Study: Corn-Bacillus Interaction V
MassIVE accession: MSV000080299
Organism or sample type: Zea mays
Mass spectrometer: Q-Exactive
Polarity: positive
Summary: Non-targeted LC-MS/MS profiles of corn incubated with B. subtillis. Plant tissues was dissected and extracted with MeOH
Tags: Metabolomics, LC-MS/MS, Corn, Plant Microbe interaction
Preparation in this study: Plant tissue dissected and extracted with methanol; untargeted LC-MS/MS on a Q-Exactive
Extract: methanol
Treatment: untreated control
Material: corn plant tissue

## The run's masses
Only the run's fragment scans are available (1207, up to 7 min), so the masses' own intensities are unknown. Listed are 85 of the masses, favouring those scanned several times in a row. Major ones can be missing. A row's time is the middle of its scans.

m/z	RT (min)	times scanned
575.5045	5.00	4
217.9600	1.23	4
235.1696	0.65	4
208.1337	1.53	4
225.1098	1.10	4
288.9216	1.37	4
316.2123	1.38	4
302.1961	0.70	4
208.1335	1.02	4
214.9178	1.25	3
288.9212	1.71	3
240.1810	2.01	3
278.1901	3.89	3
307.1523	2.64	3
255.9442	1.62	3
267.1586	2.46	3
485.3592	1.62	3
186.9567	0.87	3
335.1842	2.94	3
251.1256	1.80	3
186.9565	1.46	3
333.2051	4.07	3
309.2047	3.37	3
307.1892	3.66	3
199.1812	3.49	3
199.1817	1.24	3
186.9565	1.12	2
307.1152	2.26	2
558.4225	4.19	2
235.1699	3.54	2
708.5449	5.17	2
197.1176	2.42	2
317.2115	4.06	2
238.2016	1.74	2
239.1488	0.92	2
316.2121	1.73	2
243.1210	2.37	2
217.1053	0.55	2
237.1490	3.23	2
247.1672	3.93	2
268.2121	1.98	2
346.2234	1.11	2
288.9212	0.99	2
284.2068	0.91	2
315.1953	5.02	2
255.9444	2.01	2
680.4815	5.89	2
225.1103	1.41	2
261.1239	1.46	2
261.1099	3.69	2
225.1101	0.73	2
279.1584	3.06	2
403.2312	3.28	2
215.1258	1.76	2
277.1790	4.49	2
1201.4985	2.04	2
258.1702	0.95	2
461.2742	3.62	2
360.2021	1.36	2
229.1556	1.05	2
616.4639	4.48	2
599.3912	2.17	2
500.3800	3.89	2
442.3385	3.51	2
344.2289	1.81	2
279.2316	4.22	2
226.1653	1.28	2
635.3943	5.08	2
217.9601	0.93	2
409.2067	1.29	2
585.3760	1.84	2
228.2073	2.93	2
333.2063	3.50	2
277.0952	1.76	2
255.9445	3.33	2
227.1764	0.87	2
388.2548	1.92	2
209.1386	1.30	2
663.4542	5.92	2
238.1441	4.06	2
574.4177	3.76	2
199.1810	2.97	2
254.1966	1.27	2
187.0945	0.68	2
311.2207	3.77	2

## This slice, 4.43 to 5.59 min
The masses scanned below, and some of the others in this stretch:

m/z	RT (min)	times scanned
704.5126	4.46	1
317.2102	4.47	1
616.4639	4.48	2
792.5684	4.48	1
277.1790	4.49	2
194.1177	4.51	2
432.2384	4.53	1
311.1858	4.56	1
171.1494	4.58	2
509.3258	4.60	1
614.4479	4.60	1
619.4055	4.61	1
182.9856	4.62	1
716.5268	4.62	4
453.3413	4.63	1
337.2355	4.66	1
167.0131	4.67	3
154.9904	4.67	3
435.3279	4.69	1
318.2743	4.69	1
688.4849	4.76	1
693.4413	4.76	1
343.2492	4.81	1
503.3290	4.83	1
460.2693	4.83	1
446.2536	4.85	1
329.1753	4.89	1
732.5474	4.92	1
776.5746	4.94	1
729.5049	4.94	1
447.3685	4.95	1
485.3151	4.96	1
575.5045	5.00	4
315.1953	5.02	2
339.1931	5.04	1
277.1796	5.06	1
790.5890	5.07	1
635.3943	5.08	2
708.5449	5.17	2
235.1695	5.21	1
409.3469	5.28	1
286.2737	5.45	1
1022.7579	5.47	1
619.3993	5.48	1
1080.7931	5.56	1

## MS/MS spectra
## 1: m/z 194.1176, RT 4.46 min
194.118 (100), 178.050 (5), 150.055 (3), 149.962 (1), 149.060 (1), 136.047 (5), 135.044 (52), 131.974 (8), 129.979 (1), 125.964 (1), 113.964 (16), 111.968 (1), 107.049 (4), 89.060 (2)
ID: Neutral losses: C3H9N to 135.044. Assigned ions: 150.055 C8H8NO2+, 135.044 C8H7O2+, 107.049 C7H7O+. Tentative composition C11H16NO2+.

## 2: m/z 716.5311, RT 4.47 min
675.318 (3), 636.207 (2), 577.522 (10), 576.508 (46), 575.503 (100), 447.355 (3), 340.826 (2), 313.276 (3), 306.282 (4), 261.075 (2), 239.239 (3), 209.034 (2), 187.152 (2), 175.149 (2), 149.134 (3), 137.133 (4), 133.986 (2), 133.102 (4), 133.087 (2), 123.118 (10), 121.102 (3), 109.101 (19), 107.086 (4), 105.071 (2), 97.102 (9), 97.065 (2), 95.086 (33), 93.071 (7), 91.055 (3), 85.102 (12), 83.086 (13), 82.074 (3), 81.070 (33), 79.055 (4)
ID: Small ions: 109.101 C8H13+, 95.086 C7H11+, 85.102 C6H13+, 83.086 C6H11+, 81.070 C6H9+.

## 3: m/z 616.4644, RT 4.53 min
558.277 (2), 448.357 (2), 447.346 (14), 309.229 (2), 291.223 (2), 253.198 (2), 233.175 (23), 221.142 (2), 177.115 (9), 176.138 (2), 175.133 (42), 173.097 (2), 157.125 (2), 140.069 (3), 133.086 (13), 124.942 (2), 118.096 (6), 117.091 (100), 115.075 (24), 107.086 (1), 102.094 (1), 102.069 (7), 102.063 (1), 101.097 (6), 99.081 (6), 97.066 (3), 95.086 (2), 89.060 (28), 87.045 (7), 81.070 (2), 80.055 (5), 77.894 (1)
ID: Assigned ions: 233.175 C12H25O4+, 175.133 C9H19O3+, 133.086 C6H13O3+, 117.091 C6H13O2+, 115.075 C6H11O2+, 89.060 C4H9O2+. Likely PPG (10), CC(O)COC(C)COC(C)COC(C)COC(C)COC(C)COC(C)COC(C)COC(C)COC(C)CO or a close isomer (C30H62O11, [M+NH4]+). Class: Organooxygen compounds.
Structure candidates for C30H62O11 [M+NH4]+, most likely first:
  PPG (10), CC(O)COC(C)COC(C)COC(C)COC(C)COC(C)COC(C)COC(C)COC(C)COC(C)CO (47%)
  CC(O)COC(C)COC(C)COC(C)COC(C)COCC(C)OCC(C)OCC(C)OCC(C)OCC(C)O (5%)
  other (48%)

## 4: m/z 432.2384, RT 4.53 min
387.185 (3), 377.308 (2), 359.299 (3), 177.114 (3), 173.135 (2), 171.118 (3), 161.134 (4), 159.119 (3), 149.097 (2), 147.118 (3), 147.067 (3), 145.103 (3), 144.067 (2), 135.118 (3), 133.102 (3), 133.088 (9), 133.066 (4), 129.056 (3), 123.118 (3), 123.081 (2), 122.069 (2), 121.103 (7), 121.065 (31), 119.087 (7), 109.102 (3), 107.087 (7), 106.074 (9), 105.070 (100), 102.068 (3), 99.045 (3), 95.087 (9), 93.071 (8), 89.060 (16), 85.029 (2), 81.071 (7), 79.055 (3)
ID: Peaks explained: 121.065 C8H9O+, 105.070 C8H9+, 95.087 C7H11+, 93.071 C7H9+. Tentative composition C24H34NO6+.
Structure candidates for C24H30O6 [M+NH4]+, most likely first:
  Cc1ccc(C2OC3COC(c4ccc(C(C)C)cc4)OC3C(C(O)CO)O2)cc1 (in silico) (9%)
  CCc1ccc(C2OC3COC(c4ccc(CC)cc4)OC3C(C(O)CO)O2)cc1 (3%)
  Cc1ccc(C2OCC3OC(c4ccc(C(C)C)cc4)OC(C(O)CO)C3O2)cc1 (in silico) (3%)
  other (85%)

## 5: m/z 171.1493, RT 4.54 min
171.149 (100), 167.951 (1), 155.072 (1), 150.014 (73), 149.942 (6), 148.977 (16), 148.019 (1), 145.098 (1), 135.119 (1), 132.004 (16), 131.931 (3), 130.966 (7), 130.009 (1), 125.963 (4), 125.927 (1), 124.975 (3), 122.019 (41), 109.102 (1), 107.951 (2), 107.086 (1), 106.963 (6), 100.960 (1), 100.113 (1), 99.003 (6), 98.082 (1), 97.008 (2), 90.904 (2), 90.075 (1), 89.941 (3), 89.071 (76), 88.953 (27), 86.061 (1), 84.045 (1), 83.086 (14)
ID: Tentative composition C9H19N2O+. The call may need more than this one scan.

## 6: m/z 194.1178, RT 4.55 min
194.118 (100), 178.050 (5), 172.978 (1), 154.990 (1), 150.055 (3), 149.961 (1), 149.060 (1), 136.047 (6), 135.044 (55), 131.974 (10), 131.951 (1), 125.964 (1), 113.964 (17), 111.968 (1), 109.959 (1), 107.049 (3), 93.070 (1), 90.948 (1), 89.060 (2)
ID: Neutral losses: C3H9N to 135.044. Fragment formulas: 150.055 C8H8NO2+, 135.044 C8H7O2+, 107.049 C7H7O+. Tentative composition C11H16NO2+.

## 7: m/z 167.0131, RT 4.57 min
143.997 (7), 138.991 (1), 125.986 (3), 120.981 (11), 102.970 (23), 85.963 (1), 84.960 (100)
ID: Reads as inorganic or metal-containing ion.

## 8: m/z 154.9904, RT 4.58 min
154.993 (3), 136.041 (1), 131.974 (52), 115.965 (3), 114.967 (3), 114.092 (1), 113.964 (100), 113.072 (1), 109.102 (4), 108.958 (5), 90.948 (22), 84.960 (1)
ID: Reads as inorganic or metal-containing ion.

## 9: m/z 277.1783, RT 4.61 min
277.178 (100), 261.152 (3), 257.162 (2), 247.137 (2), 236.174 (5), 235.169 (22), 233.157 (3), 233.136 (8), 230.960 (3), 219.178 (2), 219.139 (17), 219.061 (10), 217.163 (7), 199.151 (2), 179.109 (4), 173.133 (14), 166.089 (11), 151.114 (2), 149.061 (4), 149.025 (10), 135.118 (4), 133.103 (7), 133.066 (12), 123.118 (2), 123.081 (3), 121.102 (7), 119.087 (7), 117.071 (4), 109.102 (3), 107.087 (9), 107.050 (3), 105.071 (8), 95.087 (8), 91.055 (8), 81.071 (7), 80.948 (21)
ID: Tentative composition C17H25O3+. This scan alone may not settle the call.

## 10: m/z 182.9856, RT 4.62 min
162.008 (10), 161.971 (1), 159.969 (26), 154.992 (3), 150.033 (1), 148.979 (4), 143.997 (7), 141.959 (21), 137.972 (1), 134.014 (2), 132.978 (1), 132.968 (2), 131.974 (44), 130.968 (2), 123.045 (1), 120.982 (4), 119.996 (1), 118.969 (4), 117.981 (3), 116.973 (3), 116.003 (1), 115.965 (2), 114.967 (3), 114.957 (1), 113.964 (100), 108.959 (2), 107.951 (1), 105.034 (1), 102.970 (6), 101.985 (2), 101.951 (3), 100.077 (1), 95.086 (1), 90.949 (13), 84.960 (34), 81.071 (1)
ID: Reads as inorganic or metal-containing ion.

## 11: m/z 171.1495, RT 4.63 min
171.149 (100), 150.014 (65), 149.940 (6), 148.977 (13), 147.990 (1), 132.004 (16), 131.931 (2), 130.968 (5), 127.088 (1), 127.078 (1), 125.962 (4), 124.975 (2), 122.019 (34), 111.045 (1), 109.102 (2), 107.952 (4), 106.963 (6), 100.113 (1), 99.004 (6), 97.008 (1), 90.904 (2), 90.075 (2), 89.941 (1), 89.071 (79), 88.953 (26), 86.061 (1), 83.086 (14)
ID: Tentative composition C9H19N2O+. The call may need more than this one scan.

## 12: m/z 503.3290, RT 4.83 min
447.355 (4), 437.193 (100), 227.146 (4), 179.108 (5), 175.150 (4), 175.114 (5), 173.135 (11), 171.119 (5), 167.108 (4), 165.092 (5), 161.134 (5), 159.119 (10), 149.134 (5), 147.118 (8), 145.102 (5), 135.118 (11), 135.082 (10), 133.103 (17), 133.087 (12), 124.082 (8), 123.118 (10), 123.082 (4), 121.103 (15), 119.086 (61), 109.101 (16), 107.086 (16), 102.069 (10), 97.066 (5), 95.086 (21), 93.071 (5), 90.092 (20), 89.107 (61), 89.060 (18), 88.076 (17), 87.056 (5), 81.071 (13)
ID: Small ions: 119.086 C9H11+, 95.086 C7H11+, 90.092 C4H12NO+, 89.107 C4H13N2+, 89.060 C4H9O2+. Possible markers: 89.060 (polyethylene glycol unit).

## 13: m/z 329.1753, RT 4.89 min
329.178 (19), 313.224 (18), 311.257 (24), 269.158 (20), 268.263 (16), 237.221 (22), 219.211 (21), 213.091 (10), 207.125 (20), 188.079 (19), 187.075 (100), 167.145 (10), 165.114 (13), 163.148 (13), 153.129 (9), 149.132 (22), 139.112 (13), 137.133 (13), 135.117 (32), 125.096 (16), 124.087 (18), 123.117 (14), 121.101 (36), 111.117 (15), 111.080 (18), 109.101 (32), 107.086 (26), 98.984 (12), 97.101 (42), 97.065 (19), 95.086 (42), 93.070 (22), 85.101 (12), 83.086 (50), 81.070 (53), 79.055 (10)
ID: Peaks explained: 187.075 C12H11O2+, 121.101 C9H13+, 97.101 C7H13+, 95.086 C7H11+, 83.086 C6H11+, 81.070 C6H9+. Tentative composition C20H25O4+.
Structure candidates for C20H24O4 [M+H]+, most likely first:
  COC(=O)C1(C)CCCC2(C)c3ccc(C(C)=O)cc3C(=O)CC12 (21%)
  other (79%)

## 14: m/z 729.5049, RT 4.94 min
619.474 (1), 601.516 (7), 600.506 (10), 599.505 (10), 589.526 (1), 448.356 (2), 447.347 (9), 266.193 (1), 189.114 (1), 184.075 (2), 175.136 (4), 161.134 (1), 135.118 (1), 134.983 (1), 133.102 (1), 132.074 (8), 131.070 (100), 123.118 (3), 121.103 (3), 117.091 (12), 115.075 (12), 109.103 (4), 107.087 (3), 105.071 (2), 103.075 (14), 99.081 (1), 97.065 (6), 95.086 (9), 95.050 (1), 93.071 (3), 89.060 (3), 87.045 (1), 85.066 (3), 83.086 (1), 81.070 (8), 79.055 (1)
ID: Tentative composition C36H73O14+. This scan alone may not settle the call.

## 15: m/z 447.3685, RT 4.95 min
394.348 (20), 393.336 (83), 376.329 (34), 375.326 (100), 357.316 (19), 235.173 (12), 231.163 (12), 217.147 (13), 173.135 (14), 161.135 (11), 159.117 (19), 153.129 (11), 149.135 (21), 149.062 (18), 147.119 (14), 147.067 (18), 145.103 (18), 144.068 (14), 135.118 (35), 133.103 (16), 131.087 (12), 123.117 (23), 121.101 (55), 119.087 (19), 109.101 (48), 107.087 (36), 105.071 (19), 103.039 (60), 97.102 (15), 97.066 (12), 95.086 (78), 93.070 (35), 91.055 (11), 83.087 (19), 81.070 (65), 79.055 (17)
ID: Neutral losses: 3 H2O to 393.336. Fragments: 393.336 C25H45O3+, 375.326 C25H43O2+, 95.086 C7H11+. C25H51O6+; most likely C25H50O6 as [M+H]+. No structure assigned.

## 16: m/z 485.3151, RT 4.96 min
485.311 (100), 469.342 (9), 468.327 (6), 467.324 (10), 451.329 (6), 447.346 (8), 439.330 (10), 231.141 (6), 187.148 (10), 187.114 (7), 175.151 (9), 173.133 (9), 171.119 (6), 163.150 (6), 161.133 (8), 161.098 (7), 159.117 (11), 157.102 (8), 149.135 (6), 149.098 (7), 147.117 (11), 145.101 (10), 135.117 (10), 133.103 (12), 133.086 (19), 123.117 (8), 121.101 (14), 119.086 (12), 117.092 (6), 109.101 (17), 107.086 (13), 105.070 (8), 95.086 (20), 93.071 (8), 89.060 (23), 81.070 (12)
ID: Neutral losses: H2S to 451.329. Small ions: 121.101 C9H13+, 109.101 C8H13+, 107.086 C8H11+, 95.086 C7H11+, 89.060 C4H9O2+. Possible markers: 89.060 (polyethylene glycol unit). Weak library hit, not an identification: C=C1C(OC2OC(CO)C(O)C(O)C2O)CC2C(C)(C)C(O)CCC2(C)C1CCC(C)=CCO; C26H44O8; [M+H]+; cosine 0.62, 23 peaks.

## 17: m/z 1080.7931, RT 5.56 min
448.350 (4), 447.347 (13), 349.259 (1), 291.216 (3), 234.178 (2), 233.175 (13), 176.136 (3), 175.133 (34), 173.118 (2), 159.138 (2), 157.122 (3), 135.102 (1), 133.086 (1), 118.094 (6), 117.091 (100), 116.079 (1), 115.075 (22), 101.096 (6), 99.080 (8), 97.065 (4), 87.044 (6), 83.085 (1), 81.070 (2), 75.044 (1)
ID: Fragments: 175.133 C9H19O3+, 117.091 C6H13O2+, 115.075 C6H11O2+. [M+NH4]+ of C54H110O19; best candidate, uncertain: CC(O)COC(C)COC(C)COC(C)COC(C)COC(C)COC(C)COC(C)COC(C)COC(C)COC(C)COC(C)COC(C)COC(C)COC(C)COC(C)COC(C)COC(C)CO.
Structure candidates for C54H110O19 [M+NH4]+, most likely first:
  CC(O)COC(C)COC(C)COC(C)COC(C)COC(C)COC(C)COC(C)COC(C)COC(C)COC(C)COC(C)COC(C)COC(C)COC(C)COC(C)COC(C)COC(C)CO (63%)
  other (37%)

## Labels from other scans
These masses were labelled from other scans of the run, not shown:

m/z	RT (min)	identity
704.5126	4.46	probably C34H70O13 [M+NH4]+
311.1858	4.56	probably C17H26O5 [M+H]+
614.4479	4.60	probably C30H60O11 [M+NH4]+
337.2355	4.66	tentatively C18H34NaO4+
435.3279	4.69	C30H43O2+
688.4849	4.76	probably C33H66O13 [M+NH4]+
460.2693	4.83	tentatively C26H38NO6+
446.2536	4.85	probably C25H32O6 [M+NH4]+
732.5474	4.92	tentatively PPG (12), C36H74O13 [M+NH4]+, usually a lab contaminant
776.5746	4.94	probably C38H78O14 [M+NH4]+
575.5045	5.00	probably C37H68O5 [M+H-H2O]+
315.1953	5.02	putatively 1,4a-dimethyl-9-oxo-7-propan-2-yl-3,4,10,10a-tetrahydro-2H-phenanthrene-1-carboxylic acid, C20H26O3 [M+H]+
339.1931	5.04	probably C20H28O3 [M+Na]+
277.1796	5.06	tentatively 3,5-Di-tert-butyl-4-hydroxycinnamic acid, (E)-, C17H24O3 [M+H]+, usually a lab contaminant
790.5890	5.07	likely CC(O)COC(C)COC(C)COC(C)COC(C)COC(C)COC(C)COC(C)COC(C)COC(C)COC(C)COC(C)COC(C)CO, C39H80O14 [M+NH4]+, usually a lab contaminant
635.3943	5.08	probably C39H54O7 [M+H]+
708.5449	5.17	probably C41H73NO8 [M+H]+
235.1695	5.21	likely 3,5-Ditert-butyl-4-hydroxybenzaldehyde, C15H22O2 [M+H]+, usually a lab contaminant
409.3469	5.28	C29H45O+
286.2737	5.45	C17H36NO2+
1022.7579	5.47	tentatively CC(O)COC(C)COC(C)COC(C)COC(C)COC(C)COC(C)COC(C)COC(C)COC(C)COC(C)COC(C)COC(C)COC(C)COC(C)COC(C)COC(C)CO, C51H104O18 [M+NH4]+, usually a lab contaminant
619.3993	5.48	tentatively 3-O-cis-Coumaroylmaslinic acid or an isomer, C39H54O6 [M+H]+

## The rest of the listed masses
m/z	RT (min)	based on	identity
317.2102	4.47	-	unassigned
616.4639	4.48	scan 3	likely PPG (10) or an isomer, C30H62O11 [M+NH4]+, usually a lab contaminant
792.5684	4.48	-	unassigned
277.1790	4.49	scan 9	tentatively C17H25O3+
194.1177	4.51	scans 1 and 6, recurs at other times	tentatively C11H16NO2+ (perhaps background, or a peak's tail)
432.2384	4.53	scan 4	tentatively C24H34NO6+
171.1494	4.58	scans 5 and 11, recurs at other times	tentatively C9H19N2O+ (perhaps background, or a peak's tail)
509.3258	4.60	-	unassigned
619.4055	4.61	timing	probably [M+Na]+ of the molecule that gives 614.4479 (C30H60O11)
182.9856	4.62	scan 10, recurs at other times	probably an inorganic or metal-containing ion (perhaps background, or a peak's tail)
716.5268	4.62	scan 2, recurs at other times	unassigned (perhaps background, or a peak's tail)
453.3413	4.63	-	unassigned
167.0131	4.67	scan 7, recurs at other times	probably an inorganic or metal-containing ion (perhaps background, or a peak's tail)
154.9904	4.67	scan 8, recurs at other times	probably an inorganic or metal-containing ion (perhaps background, or a peak's tail)
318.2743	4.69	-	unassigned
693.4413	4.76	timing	probably [M+Na]+ of the molecule that gives 688.4849 (C33H66O13)
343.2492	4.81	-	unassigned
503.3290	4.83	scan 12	unassigned
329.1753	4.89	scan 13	tentatively C20H25O4+
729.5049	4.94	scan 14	tentatively C36H73O14+
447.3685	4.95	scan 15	probably C25H50O6 [M+H]+
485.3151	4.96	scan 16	unassigned
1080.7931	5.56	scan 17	tentatively CC(O)COC(C)COC(C)COC(C)COC(C)COC(C)COC(C)COC(C)COC(C)COC(C)COC(C)COC(C)COC(C)COC(C)COC(C)COC(C)COC(C)COC(C)CO, C54H110O19 [M+NH4]+, usually a lab contaminant

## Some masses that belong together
- At 4.60 min, 2 masses probably come from one molecule, C30H60O11: 614.4479 [M+NH4]+ and 619.4055 [M+Na]+.
- At 4.76 min, 2 masses probably come from one molecule, C33H66O13: 688.4849 [M+NH4]+ and 693.4413 [M+Na]+.